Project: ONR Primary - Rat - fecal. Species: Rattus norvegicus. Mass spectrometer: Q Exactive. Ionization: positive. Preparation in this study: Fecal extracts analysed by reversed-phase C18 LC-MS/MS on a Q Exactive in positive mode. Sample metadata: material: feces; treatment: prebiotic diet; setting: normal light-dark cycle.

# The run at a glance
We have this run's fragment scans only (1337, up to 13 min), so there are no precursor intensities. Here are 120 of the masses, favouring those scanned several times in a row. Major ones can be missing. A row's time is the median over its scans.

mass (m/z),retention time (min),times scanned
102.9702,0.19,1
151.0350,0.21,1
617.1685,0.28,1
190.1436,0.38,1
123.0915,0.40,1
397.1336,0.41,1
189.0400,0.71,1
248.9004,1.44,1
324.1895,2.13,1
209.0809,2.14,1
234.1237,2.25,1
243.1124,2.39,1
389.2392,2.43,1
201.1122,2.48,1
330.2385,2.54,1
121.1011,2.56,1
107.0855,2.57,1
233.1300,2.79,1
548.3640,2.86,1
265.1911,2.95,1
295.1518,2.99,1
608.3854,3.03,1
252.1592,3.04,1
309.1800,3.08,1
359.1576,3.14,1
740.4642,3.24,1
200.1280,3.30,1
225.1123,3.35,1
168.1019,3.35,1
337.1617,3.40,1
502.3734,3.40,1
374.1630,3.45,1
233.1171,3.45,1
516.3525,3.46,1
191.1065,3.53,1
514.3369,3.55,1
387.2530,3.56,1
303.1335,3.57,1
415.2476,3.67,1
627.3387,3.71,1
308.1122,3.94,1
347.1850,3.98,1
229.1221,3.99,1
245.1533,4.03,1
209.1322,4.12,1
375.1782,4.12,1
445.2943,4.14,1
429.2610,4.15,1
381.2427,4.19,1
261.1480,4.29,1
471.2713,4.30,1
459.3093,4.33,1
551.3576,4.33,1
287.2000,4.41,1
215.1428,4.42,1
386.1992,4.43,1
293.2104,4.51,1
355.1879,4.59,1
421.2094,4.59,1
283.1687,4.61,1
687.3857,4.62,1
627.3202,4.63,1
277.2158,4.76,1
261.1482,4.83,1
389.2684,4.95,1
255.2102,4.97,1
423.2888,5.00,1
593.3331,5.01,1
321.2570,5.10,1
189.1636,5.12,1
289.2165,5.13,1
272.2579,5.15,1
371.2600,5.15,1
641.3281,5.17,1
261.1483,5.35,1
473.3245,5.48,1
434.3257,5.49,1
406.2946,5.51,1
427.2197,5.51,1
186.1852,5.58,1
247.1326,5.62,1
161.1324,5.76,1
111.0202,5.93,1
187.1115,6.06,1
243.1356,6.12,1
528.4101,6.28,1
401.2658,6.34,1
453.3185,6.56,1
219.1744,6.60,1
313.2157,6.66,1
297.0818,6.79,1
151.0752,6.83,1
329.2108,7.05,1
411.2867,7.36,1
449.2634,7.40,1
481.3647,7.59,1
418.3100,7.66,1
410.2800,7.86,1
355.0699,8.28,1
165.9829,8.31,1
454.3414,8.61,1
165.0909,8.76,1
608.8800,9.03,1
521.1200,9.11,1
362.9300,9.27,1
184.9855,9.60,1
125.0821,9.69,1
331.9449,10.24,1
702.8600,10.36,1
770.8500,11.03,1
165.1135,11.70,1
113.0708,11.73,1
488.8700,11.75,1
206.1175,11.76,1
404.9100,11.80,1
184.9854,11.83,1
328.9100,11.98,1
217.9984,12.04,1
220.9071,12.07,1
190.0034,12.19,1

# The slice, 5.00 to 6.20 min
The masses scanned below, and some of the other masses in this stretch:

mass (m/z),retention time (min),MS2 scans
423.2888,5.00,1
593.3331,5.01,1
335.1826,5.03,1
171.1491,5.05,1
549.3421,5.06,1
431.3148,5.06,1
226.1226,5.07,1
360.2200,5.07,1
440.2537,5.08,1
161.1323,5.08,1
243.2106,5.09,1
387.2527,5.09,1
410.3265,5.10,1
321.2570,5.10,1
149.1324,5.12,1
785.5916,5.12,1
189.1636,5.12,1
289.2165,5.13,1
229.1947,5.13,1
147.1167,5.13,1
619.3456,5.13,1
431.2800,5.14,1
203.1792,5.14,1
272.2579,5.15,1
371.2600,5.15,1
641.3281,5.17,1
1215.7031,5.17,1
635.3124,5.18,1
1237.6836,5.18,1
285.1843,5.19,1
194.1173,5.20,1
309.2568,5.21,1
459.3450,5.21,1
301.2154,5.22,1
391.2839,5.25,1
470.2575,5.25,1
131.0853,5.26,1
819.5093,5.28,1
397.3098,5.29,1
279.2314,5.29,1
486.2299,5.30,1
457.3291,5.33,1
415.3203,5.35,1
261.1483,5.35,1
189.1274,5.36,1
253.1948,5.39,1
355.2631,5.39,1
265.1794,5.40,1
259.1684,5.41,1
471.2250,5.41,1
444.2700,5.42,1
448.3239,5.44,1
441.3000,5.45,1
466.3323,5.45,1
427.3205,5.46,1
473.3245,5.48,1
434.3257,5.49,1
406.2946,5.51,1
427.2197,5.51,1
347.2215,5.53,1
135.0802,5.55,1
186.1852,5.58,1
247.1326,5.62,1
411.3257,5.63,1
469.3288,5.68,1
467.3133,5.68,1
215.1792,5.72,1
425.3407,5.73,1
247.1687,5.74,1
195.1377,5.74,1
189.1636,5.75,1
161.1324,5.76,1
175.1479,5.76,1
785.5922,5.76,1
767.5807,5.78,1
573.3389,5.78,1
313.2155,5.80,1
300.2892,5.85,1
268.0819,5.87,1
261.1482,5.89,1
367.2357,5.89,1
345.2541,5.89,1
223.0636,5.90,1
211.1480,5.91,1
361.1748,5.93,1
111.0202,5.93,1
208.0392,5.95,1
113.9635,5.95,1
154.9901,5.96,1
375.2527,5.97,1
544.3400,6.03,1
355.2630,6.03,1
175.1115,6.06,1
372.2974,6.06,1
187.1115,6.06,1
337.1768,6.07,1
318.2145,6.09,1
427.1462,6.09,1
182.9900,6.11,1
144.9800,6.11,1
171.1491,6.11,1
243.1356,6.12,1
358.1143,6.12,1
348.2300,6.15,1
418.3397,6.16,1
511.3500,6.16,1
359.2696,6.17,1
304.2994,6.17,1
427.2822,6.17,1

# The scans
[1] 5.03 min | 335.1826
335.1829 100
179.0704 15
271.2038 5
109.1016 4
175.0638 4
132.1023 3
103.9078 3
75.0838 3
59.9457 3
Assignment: Tentative composition C17H28NaO5+.

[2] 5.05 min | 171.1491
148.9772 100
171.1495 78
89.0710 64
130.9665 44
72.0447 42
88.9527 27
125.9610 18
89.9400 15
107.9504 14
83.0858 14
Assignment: Tentative composition C9H19N2O+. Some main peaks are unassigned, so the spectrum may be mixed.

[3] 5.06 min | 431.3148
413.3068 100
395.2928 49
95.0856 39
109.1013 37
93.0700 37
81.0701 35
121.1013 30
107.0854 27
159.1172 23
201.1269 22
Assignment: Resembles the [M+H-H2O]+ spectrum of Deoxycholic acid (CC(CCC(=O)O)C1CCC2C3CCC4CC(O)CCC4(C)C3CC(O)C12C, m/z 375.2894); the precursor differs by +C3H4O. That gives C27H43O4+. The link is tentative.
Fragment ions: 81.0701 C6H9+ | 93.0700 C7H9+ | 95.0856 C7H11+ | 107.0854 C8H11+ | 109.1013 C8H13+ | 121.1013 C9H13+ | 159.1172 C12H15+ | 201.1269 C14H17O+ | 395.2928 C27H39O2+ (2 H2O lost) | 413.3068 C27H41O3+ (H2O lost)

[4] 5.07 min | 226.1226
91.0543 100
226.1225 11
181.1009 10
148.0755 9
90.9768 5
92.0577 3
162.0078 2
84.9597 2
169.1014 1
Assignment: The ion is C15H16NO+. Confidence 1.00.
Fragment ions: 91.0543 C7H7+ (C8H9NO lost) | 148.0755 C9H10NO+ (C6H6 lost) | 181.1009 C14H13+ (CH3NO lost) | 226.1225 precursor

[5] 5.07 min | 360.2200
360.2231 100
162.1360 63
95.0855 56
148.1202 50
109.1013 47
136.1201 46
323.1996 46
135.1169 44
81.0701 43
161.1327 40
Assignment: By mass alone: 161.1327 C12H17+, 135.1169 C10H15+, 109.1013 C8H13+, 95.0855 C7H11+, 81.0701 C6H9+. No confident formula. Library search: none.

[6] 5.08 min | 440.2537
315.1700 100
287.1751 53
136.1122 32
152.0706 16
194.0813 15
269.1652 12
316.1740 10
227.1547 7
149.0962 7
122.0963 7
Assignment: Tentative composition C25H34N3O4+. This spectrum alone may not be enough to confirm it. Confidence 0.62.
Fragment ions: 122.0963 C8H12N+ | 136.1122 C9H14N+ | 149.0962 C10H13O+ | 152.0706 C8H10NO2+ | 194.0813 C10H12NO3+ | 227.1547 C15H19N2+ | 269.1652 C17H21N2O+ (C8H13NO3 lost) | 287.1751 C17H23N2O2+ (C8H11NO2 lost) | 315.1700 C18H23N2O3+ (C7H11NO lost)

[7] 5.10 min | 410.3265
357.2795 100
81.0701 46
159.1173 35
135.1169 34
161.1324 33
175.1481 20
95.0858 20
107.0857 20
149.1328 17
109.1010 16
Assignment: Likely formula C24H40O4 ([M+NH4]+, ion C24H44NO4+). Confidence 0.90. Class: Steroids and steroid derivatives.
Fragment ions: 81.0701 C6H9+ | 95.0858 C7H11+ | 107.0857 C8H11+ | 109.1010 C8H13+ | 135.1169 C10H15+ | 149.1328 C11H17+ | 159.1173 C12H15+ | 161.1324 C12H17+ | 175.1481 C13H19+ | 357.2795 C24H37O2+ (2 H2O + NH3 lost)
Possible structures for C24H40O4 [M+NH4]+ (probability): Deoxycholic acid, CC(CCC(=O)O)C1CCC2C3CCC4CC(O)CCC4(C)C3CC(O)C12C, p=0.26 | Hyodeoxycholic acid, CC(CCC(=O)O)C1CCC2C3CC(O)C4CC(O)CCC4(C)C3CCC12C, p=0.09 | CC(CCC(=O)O)C1CCC2C3CCC4CC(O)CCC4(C)C3C(O)CC12C, p=0.05 | Avideoxycholic acid, CC(CCC(=O)O)C1C(O)CC2C3CCC4CC(O)CCC4(C)C3CCC21C, p=0.04 | 1beta,3alpha-Dihydroxy-5beta-cholan-24-oic Acid, CC(CCC(=O)O)C1CCC2C3CCC4CC(O)CC(O)C4(C)C3CCC12C, p=0.03 | not listed, p=0.53

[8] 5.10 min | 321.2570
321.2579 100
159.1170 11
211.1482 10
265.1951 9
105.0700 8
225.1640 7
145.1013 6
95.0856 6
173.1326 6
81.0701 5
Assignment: Tentative composition C24H33+. This scan alone may not settle the call. Confidence 0.85.
Fragment ions: 81.0701 C6H9+ | 95.0856 C7H11+ | 105.0700 C8H9+ | 145.1013 C11H13+ (C13H20 lost) | 159.1170 C12H15+ (C12H18 lost) | 173.1326 C13H17+ (C11H16 lost) | 211.1482 C16H19+ (C8H14 lost) | 225.1640 C17H21+ (C7H12 lost) | 265.1951 C20H25+ (C4H8 lost) | 321.2579 precursor
Possible structures for C24H36O2 [M+H-2H2O]+ (probability): CC12CCC(O)CC1=CC(O)C1C2CCC2(C)C(C3=CCCC3)CCC12, p=0.26 | CC#CC(C)(O)C1CCC2C3CC=C4CC(O)CCC4(C)C3CCC21C, p=0.05 | CC12CCC(C3=CCCC3)CC1=CC(O)C1C2CCC2(C)C(O)CCC12, p=0.05 | C=CCC1(O)CC2C3CC=C4CC(O)CCC4(C)C3CCC2(C)C1=CC, p=0.03 | not listed, p=0.61

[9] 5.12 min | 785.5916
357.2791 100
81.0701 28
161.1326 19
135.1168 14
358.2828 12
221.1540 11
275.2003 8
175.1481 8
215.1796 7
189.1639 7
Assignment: Appears at about the same time as scan 7, and the two masses fit one molecule, C24H40O4, as [M+NH4]+ there and [2M+H]+ here. The ion is then C48H81O8+.
Fragment ions: 81.0701 C6H9+ | 135.1168 C10H15+ | 161.1326 C12H17+ | 175.1481 C13H19+ | 189.1639 C14H21+ | 215.1796 C16H23+ | 221.1540 C14H21O2+ | 275.2003 C18H27O2+ | 357.2791 C24H37O2+

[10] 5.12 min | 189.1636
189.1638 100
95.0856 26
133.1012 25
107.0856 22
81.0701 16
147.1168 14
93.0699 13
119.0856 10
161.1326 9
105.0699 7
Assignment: The ion is C14H21+. Confidence 1.00.
Fragment ions: 81.0701 C6H9+ (C8H12 lost) | 93.0699 C7H9+ (C7H12 lost) | 95.0856 C7H11+ (C7H10 lost) | 105.0699 C8H9+ (C6H12 lost) | 107.0856 C8H11+ (C6H10 lost) | 119.0856 C9H11+ (C5H10 lost) | 133.1012 C10H13+ (C4H8 lost) | 147.1168 C11H15+ (C3H6 lost) | 161.1326 C12H17+ (C2H4 lost) | 189.1638 precursor

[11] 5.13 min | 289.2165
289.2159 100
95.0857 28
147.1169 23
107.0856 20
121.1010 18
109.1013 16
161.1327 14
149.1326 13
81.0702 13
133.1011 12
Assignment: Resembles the [M+H-2H2O]+ spectrum of ChenoDeoxyCholic acid (CC(CCC(=O)O)C1CCC2C3C(O)CC4CC(O)CCC4(C)C3CCC12C, m/z 357.2788); the precursor differs by -C5H8. Ion formula C19H29O2+. Treat the relationship as a lead only.
Fragment ions: 81.0702 C6H9+ | 95.0857 C7H11+ (C12H18O2 lost) | 107.0856 C8H11+ (C11H18O2 lost) | 109.1013 C8H13+ (C11H16O2 lost) | 121.1010 C9H13+ (C10H16O2 lost) | 133.1011 C10H13+ (C9H16O2 lost) | 147.1169 C11H15+ (C8H14O2 lost) | 149.1326 C11H17+ (C8H12O2 lost) | 161.1327 C12H17+ (C7H12O2 lost) | 289.2159 precursor

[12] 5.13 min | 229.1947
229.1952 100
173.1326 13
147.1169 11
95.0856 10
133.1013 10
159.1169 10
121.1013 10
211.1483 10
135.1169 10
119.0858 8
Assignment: The ion is C17H25+. Confidence 0.99.
Fragment ions: 95.0856 C7H11+ (C10H14 lost) | 119.0858 C9H11+ (C8H14 lost) | 121.1013 C9H13+ (C8H12 lost) | 133.1013 C10H13+ (C7H12 lost) | 135.1169 C10H15+ (C7H10 lost) | 147.1169 C11H15+ (C6H10 lost) | 159.1169 C12H15+ (C5H10 lost) | 173.1326 C13H17+ (C4H8 lost) | 229.1952 precursor

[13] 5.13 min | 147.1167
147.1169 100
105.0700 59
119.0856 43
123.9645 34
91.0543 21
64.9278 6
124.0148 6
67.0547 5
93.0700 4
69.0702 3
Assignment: The ion is C11H15+. Confidence 1.00.
Fragment ions: 67.0547 C5H7+ (C6H8 lost) | 69.0702 C5H9+ (C6H6 lost) | 91.0543 C7H7+ (C4H8 lost) | 93.0700 C7H9+ (C4H6 lost) | 105.0700 C8H9+ (C3H6 lost) | 119.0856 C9H11+ (C2H4 lost) | 147.1169 precursor

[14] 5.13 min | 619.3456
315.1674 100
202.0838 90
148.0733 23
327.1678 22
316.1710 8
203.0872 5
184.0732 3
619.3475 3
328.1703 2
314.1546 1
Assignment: Likely Stercobilinogen, CCC1C(=O)NC(Cc2[nH]c(Cc3[nH]c(CC4NC(=O)C(C)C4CC)c(C)c3CCC(=O)O)c(CCC(=O)O)c2C)C1C (C33H48N4O6, [M+Na]+). Confidence 0.77.
Fragment ions: 148.0733 C7H11NNaO+ | 202.0838 C10H13NNaO2+ | 619.3475 precursor
Possible structures for C33H48N4O6 [M+Na]+ (probability): Stercobilinogen, CCC1C(=O)NC(Cc2[nH]c(Cc3[nH]c(CC4NC(=O)C(C)C4CC)c(C)c3CCC(=O)O)c(CCC(=O)O)c2C)C1C, p=0.77 | not listed, p=0.23

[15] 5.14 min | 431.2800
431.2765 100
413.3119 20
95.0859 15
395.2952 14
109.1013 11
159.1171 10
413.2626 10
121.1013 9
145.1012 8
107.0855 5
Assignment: By mass alone: 159.1171 C12H15+, 145.1012 C11H13+, 121.1013 C9H13+, 109.1013 C8H13+, 107.0855 C8H11+, 95.0859 C7H11+. No confident formula. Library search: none.

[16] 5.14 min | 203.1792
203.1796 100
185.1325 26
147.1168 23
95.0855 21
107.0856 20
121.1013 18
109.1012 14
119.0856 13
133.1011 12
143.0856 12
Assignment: The ion is C15H23+. Confidence 1.00.
Fragment ions: 95.0855 C7H11+ (C8H12 lost) | 107.0856 C8H11+ (C7H12 lost) | 109.1012 C8H13+ (C7H10 lost) | 119.0856 C9H11+ (C6H12 lost) | 121.1013 C9H13+ (C6H10 lost) | 133.1011 C10H13+ (C5H10 lost) | 147.1168 C11H15+ (C4H8 lost) | 203.1796 precursor

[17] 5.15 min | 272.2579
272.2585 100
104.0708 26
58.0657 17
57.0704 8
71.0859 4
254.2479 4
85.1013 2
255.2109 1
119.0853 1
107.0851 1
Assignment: Likely 2-(Dodecyldimethylammonio)acetate, CCCCCCCCCCCC[N+](C)(C)CC(=O)[O-] or a close isomer (C16H33NO2, [M+H]+). Confidence 0.82. Class: Carboxylic acids and derivatives.
Fragment ions: 57.0704 C4H9+ | 58.0657 C3H8N+ | 71.0859 C5H11+ | 85.1013 C6H13+ (C10H21NO2 lost) | 104.0708 C4H10NO2+ (C12H24 lost) | 254.2479 C16H32NO+ (H2O lost) | 272.2585 precursor

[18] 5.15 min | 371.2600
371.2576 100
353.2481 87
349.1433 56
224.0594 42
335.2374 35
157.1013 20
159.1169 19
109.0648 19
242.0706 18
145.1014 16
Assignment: The ion is C24H35O3+. Confidence 0.98. Class: Steroids and steroid derivatives.
Fragment ions: 109.0648 C7H9O+ | 145.1014 C11H13+ | 157.1013 C12H13+ | 159.1169 C12H15+ | 335.2374 C24H31O+ (2 H2O lost) | 353.2481 C24H33O2+ (H2O lost) | 371.2576 precursor
Possible structures for C24H34O3 [M+H]+ (probability): 3-oxochola-4,6-dien-24-oate, CC(CCC(=O)O)C1CCC2C3C=CC4=CC(=O)CCC4(C)C3CCC12C, p=0.16 | not listed, p=0.84

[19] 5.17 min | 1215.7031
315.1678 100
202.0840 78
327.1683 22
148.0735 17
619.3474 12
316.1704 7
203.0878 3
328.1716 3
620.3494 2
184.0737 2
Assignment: Comes out with scan 14, and together they fit one molecule, C33H48N4O6, as [M+Na]+ there and [2M+Na]+ here. So this ion is probably C66H96N8NaO12+.
Fragment ions: 148.0735 C7H11NNaO+

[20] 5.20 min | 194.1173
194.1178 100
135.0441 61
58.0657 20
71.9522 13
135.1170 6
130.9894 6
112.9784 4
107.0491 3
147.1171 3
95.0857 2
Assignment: Likely formula C11H16NO2 ([M]+, ion C11H16NO2+). Confidence 0.80.
Fragment ions: 58.0657 C3H8N+ (C8H8O2 lost) | 107.0491 C7H7O+ (C4H9NO lost) | 135.0441 C8H7O2+ (C3H9N lost) | 135.1170 C10H15+ (CHNO2 lost) | 194.1178 precursor
Possible structures for C11H16NO2 [M]+ (probability): (4-carboxyphenyl)methyl-trimethylazanium, C[N+](C)(C)Cc1ccc(C(=O)O)cc1, p=0.48 | (3-carboxyphenyl)methyl-trimethylazanium, C[N+](C)(C)Cc1cccc(C(=O)O)c1, p=0.03 | not listed, p=0.49

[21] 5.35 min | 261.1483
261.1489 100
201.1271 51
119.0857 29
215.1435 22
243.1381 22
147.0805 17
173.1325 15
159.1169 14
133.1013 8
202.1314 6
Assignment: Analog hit: Terrecyclic Acid | C=C1C(=O)CC2C3CCC(C(=O)O)C12CC3(C)C | [M+H]+ | delta +12.0000 | +C. Likely C16H20O3, observed as [M+H]+. Treat the relationship as a lead only.
Fragment ions: 119.0857 C9H11+ (C7H10O3 lost) | 133.1013 C10H13+ (C6H8O3 lost) | 147.0805 C10H11O+ (C6H10O2 lost) | 159.1169 C12H15+ (C4H6O3 lost) | 173.1325 C13H17+ (C3H4O3 lost) | 201.1271 C14H17O+ (C2H4O2 lost) | 215.1435 C15H19O+ (CH2O2 lost) | 243.1381 C16H19O2+ (H2O lost) | 261.1489 precursor

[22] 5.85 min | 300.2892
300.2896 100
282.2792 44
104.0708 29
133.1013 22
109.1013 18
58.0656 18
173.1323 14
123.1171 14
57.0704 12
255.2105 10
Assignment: Likely formula C18H37NO2 ([M+H]+, ion C18H38NO2+). Confidence 0.85.
Fragment ions: 57.0704 C4H9+ | 58.0656 C3H8N+ | 104.0708 C4H10NO2+ (C14H28 lost) | 109.1013 C8H13+ | 123.1171 C9H15+ | 133.1013 C10H13+ | 282.2792 C18H36NO+ (H2O lost) | 300.2896 precursor

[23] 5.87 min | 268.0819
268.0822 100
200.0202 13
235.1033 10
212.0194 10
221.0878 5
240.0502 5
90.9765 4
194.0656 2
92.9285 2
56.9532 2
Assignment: Mass differences fit C2H4 to 240.0502, C4H8 to 212.0194, C5H8 to 200.0202. Formula candidates: C13H18NOS2+, score 0.77. The first would be C13H17NOS2 as [M+H]+. Assuming C13H18NOS2+: assigned product ions: 240.0502 C11H14NOS2+, 212.0194 C9H10NOS2+, 200.0202 C8H10NOS2+. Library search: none.

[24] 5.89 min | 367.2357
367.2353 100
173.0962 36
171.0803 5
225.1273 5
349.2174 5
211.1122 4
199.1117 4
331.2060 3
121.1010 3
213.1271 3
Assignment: Likely formula C21H32N2O2 ([M+Na]+, ion C21H32N2NaO2+). Confidence 0.92. Class: Indoles and derivatives. This ion alone may not settle the call.
Fragment ions: 121.1010 C9H13+ | 171.0803 C12H11O+ (C9H21N2NaO lost) | 173.0962 C12H13O+ (C9H19N2NaO lost) | 199.1117 C14H15O+ (C7H17N2NaO lost) | 211.1122 C15H15O+ | 213.1271 C15H17O+ (C6H15N2NaO lost) | 225.1273 C16H17O+ | 367.2353 precursor

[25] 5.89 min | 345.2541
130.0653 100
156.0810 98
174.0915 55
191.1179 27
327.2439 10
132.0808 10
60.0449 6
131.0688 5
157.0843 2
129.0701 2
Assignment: Elutes with scan 24, and the two masses fit one molecule, C21H32N2O2, as [M+Na]+ there and [M+H]+ here. That would make the ion C21H33N2O2+.
Fragment ions: 60.0449 C2H6NO+ | 130.0653 C9H8N+ | 132.0808 C9H10N+ | 156.0810 C11H10N+ (C10H23NO2 lost) | 174.0915 C11H12NO+ (C10H21NO lost) | 191.1179 C11H15N2O+ (C10H18O lost) | 327.2439 C21H31N2O+ (H2O lost)
Possible structures for C21H32N2O2 [M+H]+ (probability): CCCCCCCCCC(=O)NC(CO)Cc1c[nH]c2ccccc12 (in silico), p=0.21 | not listed, p=0.79

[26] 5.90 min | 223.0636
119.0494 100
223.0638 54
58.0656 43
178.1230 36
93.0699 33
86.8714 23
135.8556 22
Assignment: Likely inorganic or metal-containing ion. This scan alone may not settle the call. Confidence 0.78.

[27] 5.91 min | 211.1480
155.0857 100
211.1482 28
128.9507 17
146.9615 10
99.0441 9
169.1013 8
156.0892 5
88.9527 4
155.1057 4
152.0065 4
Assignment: The ion is C16H19+. This scan alone may not settle the call. Confidence 0.96.
Fragment ions: 155.0857 C12H11+ (C4H8 lost) | 169.1013 C13H13+ (C3H6 lost) | 211.1482 precursor

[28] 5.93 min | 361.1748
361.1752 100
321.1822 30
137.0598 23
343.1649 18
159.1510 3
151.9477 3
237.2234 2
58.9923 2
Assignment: Mass differences fit H2O to 343.1649. Formula candidates: C19H25N2O5+, score 0.69. The first would be C19H24N2O5 as [M+H]+. Assuming C19H25N2O5+: peaks explained: 343.1649 C19H23N2O4+, 137.0598 C8H9O2+. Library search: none.

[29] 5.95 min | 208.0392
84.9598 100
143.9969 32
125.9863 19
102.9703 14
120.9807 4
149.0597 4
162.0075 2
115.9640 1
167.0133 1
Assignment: Probably not a sample metabolite as such: calcium adduct ion, CaC7H10N3O2+. Confidence 0.80.

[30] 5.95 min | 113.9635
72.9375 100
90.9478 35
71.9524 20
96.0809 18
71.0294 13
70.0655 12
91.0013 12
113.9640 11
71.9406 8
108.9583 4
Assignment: Probably not a sample metabolite as such: iron adduct ion, FeC2H4NO+. Confidence 0.97.

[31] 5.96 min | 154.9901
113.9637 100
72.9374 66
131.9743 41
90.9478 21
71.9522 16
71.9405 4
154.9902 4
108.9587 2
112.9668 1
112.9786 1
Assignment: Likely inorganic or metal-containing ion. Confidence 0.80.

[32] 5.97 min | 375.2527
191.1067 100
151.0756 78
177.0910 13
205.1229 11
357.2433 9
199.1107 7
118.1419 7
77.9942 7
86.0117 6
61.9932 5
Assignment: Tentative composition C23H35O4+. Confidence 0.77.
Fragment ions: 151.0756 C9H11O2+ | 177.0910 C11H13O2+ (C12H22O2 lost) | 191.1067 C12H15O2+ (C11H20O2 lost) | 205.1229 C13H17O2+ (C10H18O2 lost) | 357.2433 C23H33O3+ (H2O lost)

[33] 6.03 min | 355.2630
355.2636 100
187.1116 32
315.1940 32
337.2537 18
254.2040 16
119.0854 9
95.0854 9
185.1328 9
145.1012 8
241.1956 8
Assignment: Likely formula C24H38O4 ([M+H-2H2O]+, ion C24H35O2+). Confidence 0.83. Class: Steroids and steroid derivatives.
Fragment ions: 95.0854 C7H11+ | 119.0854 C9H11+ | 145.1012 C11H13+ | 185.1328 C14H17+ (C10H18O2 lost) | 187.1116 C13H15O+ (C11H20O lost) | 241.1956 C18H25+ (C6H10O2 lost) | 254.2040 C19H26+• | 337.2537 C24H33O+ (H2O lost) | 355.2636 precursor
Possible structures for C24H38O4 [M+H-2H2O]+ (probability): Apocholic acid, CC(CCC(=O)O)C1CCC2=C3CCC4CC(O)CCC4(C)C3CC(O)C21C, p=0.10 | CC(CCC(=O)O)=C1CCC2C3C(O)CC4CC(O)CCC4(C)C3CCC12C, p=0.03 | not listed, p=0.87

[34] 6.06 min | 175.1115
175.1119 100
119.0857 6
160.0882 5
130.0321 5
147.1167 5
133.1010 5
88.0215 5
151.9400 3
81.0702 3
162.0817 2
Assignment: Tentative composition C12H15O+. Confidence 0.87.
Fragment ions: 81.0702 C6H9+ (C6H6O lost) | 119.0857 C9H11+ (C3H4O lost) | 133.1010 C10H13+ (C2H2O lost) | 147.1167 C11H15+ (CO lost) | 160.0882 C11H12O+• | 175.1119 precursor
Possible structures (probability): 1,2-dimethylspiro[3.6]deca-5,7,9-trien-3-one, CC1C(=O)C2(C=CC=CC=C2)C1C as [M+H]+, p=0.17 | 6-hydroxy-4a,5-dimethyl-3,4,5,6-tetrahydronaphthalen-2-one, CC1C(O)C=CC2=CC(=O)CCC21C as [M+H-H2O]+, p=0.09 | 5,6-dimethyl-3,4-dihydro-1H-naphthalen-2-one, Cc1ccc2c(c1C)CCC(=O)C2 as [M+H]+, p=0.07 | 6,8-dimethyl-3,4-dihydro-1H-naphthalen-2-one, Cc1cc(C)c2c(c1)CCC(=O)C2 as [M+H]+, p=0.03 | not listed, p=0.64

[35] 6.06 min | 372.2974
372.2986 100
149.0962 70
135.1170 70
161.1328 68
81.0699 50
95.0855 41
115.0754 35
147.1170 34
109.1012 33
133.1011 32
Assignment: Tentative composition C25H39O2+. The selected precursor is its M+1 isotope peak. Confidence 0.79.

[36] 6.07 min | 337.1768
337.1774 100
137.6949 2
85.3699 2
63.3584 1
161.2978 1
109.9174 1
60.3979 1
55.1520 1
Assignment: Tentative composition C18H21N6O+. This scan alone may not settle the call.

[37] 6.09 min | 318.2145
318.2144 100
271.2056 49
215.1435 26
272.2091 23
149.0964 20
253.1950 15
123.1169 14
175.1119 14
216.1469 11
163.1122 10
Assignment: Likely formula C20H28O3 ([M+H]+, ion C20H29O3+). The selected precursor is its M+1 isotope peak. Confidence 0.79.

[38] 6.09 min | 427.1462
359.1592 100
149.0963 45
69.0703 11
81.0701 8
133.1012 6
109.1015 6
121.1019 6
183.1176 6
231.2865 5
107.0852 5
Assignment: By mass alone: 149.0963 C10H13O+, 133.1012 C10H13+, 121.1019 C9H13+, 109.1015 C8H13+, 107.0852 C8H11+, 81.0701 C6H9+, 69.0703 C5H9+. No confident formula. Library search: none.

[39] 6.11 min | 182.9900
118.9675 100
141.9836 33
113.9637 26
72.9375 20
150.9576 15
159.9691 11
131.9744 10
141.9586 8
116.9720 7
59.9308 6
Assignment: Likely inorganic or metal-containing ion. Confidence 0.80.

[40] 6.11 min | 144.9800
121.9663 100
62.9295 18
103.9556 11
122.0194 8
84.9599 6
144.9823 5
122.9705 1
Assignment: Likely inorganic or metal-containing ion. Confidence 0.80.

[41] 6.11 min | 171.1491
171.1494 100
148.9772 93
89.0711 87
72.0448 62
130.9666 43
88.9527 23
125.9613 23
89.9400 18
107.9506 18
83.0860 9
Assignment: Tentative composition C9H19N2O+.

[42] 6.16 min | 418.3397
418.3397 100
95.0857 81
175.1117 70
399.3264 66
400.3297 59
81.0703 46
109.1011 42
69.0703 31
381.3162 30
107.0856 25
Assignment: Tentative composition C27H45O3+. The selected precursor is its M+1 isotope peak. Confidence 0.54.

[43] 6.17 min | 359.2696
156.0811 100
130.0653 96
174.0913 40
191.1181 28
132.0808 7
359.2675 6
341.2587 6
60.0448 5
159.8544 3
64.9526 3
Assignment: Likely formula C22H34N2O2 ([M+H]+, ion C22H35N2O2+). Confidence 0.98. Class: Indoles and derivatives.
Fragment ions: 60.0448 C2H6NO+ | 130.0653 C9H8N+ | 132.0808 C9H10N+ | 156.0811 C11H10N+ | 174.0913 C11H12NO+ (C11H23NO lost) | 191.1181 C11H15N2O+ (C11H20O lost) | 341.2587 C22H33N2O+ (H2O lost) | 359.2675 precursor
Possible structures for C22H34N2O2 [M+H]+ (probability): CCCCCCCCCCC(=O)NC(CO)Cc1c[nH]c2ccccc12 (in silico), p=0.21 | not listed, p=0.79

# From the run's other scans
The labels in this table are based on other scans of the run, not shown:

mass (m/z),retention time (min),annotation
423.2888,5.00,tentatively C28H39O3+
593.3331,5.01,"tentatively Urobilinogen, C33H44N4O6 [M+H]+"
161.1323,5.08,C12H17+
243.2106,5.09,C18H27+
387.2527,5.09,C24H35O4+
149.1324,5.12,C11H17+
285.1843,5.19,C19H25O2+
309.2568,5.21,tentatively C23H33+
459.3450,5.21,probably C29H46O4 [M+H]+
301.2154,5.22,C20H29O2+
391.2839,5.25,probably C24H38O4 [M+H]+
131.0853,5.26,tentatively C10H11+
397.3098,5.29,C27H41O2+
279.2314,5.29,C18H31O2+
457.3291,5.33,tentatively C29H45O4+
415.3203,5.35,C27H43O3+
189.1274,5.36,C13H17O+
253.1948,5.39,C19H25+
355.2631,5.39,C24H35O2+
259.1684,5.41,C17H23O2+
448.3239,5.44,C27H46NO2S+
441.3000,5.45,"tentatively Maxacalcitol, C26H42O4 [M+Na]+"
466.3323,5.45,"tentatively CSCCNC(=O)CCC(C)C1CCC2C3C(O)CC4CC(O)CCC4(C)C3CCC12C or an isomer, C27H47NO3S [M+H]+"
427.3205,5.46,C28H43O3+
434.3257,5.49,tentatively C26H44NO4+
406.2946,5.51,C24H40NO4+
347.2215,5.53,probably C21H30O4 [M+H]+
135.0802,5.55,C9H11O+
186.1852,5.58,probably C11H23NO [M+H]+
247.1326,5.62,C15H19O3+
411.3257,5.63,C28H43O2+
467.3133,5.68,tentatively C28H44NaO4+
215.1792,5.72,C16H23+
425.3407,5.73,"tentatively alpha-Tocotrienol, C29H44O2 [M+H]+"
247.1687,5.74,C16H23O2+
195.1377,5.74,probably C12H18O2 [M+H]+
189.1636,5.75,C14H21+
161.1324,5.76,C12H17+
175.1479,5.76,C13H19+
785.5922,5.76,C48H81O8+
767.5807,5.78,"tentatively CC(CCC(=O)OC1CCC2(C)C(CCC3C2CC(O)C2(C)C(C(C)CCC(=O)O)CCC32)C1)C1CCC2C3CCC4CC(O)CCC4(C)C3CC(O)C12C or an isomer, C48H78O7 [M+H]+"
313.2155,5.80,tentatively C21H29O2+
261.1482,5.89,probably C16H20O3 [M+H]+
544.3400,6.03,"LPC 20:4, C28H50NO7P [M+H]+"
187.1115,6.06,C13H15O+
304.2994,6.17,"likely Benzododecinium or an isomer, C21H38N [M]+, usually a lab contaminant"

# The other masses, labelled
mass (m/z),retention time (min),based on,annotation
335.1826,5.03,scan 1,tentatively C17H28NaO5+
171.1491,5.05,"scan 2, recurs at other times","tentatively C9H19N2O+ (the spectrum may be mixed) (perhaps background, or a peak's tail)"
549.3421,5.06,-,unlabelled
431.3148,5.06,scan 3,C27H43O4+
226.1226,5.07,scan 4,C15H16NO+
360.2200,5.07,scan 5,unlabelled
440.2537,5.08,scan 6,tentatively C25H34N3O4+
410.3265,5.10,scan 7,probably C24H40O4 [M+NH4]+
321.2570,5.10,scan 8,tentatively C24H33+
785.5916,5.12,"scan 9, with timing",probably [2M+H]+ of the molecule that gives 410.3265 (C24H40O4)
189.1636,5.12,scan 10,C14H21+
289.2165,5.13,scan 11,C19H29O2+
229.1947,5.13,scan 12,C17H25+
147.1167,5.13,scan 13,C11H15+
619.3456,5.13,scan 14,"likely Stercobilinogen, C33H48N4O6 [M+Na]+"
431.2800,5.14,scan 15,unlabelled
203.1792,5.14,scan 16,C15H23+
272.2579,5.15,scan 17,"likely 2-(Dodecyldimethylammonio)acetate or an isomer, C16H33NO2 [M+H]+, usually a lab contaminant"
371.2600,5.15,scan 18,C24H35O3+
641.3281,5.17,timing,probably [M+2Na-H]+ of the molecule that gives 619.3456 (likely Stercobilinogen)
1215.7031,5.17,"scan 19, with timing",probably [2M+Na]+ of the molecule that gives 619.3456 (likely Stercobilinogen)
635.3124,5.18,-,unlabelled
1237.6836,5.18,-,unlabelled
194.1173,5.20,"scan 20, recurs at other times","probably C11H16NO2 [M]+ (perhaps background, or a peak's tail)"
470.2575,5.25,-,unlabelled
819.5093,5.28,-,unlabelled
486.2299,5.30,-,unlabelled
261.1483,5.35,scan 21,probably C16H20O3 [M+H]+
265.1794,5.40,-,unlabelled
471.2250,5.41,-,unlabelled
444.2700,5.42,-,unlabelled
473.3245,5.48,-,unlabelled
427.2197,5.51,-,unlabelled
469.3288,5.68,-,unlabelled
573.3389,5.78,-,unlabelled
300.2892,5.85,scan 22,probably C18H37NO2 [M+H]+
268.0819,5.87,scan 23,unlabelled
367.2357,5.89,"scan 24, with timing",probably [M+Na]+ of the molecule that gives 345.2541 (C21H32N2O2)
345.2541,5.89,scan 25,probably C21H32N2O2 [M+H]+
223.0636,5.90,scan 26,probably an inorganic or metal-containing ion
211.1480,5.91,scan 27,probably C16H19+
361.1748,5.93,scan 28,unlabelled
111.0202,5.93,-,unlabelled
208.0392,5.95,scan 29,probably a calcium adduct ion
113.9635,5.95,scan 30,probably an iron adduct ion
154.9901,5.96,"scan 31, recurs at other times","probably an inorganic or metal-containing ion (perhaps background, or a peak's tail)"
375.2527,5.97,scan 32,tentatively C23H35O4+
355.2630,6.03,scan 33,probably C24H38O4 [M+H-2H2O]+
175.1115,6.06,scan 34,tentatively C12H15O+
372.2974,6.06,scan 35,perhaps an isotope peak of C25H39O2+
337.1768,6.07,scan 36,tentatively C18H21N6O+
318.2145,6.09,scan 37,perhaps an isotope peak of C20H29O3+
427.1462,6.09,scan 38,unlabelled
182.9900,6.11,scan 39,probably an inorganic or metal-containing ion
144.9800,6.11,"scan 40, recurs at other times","probably an inorganic or metal-containing ion (perhaps background, or a peak's tail)"
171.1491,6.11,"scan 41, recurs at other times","tentatively C9H19N2O+ (perhaps background, or a peak's tail)"
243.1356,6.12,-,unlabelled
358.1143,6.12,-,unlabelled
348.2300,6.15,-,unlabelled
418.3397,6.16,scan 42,perhaps an isotope peak of C27H45O3+
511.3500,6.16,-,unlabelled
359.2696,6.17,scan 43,probably C22H34N2O2 [M+H]+
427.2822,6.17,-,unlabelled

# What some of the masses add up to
- At 5.10 min, 2 masses probably come from one molecule, C24H40O4: 410.3265 [M+NH4]+ and 785.5916 [2M+H]+.
- At 5.13 min, 3 masses probably come from one molecule, likely Stercobilinogen (C33H48N4O6): 619.3456 [M+Na]+, 641.3281 [M+2Na-H]+ and 1215.7031 [2M+Na]+.
- At 5.89 min, 2 masses probably come from one molecule, C21H32N2O2: 345.2541 [M+H]+ and 367.2357 [M+Na]+.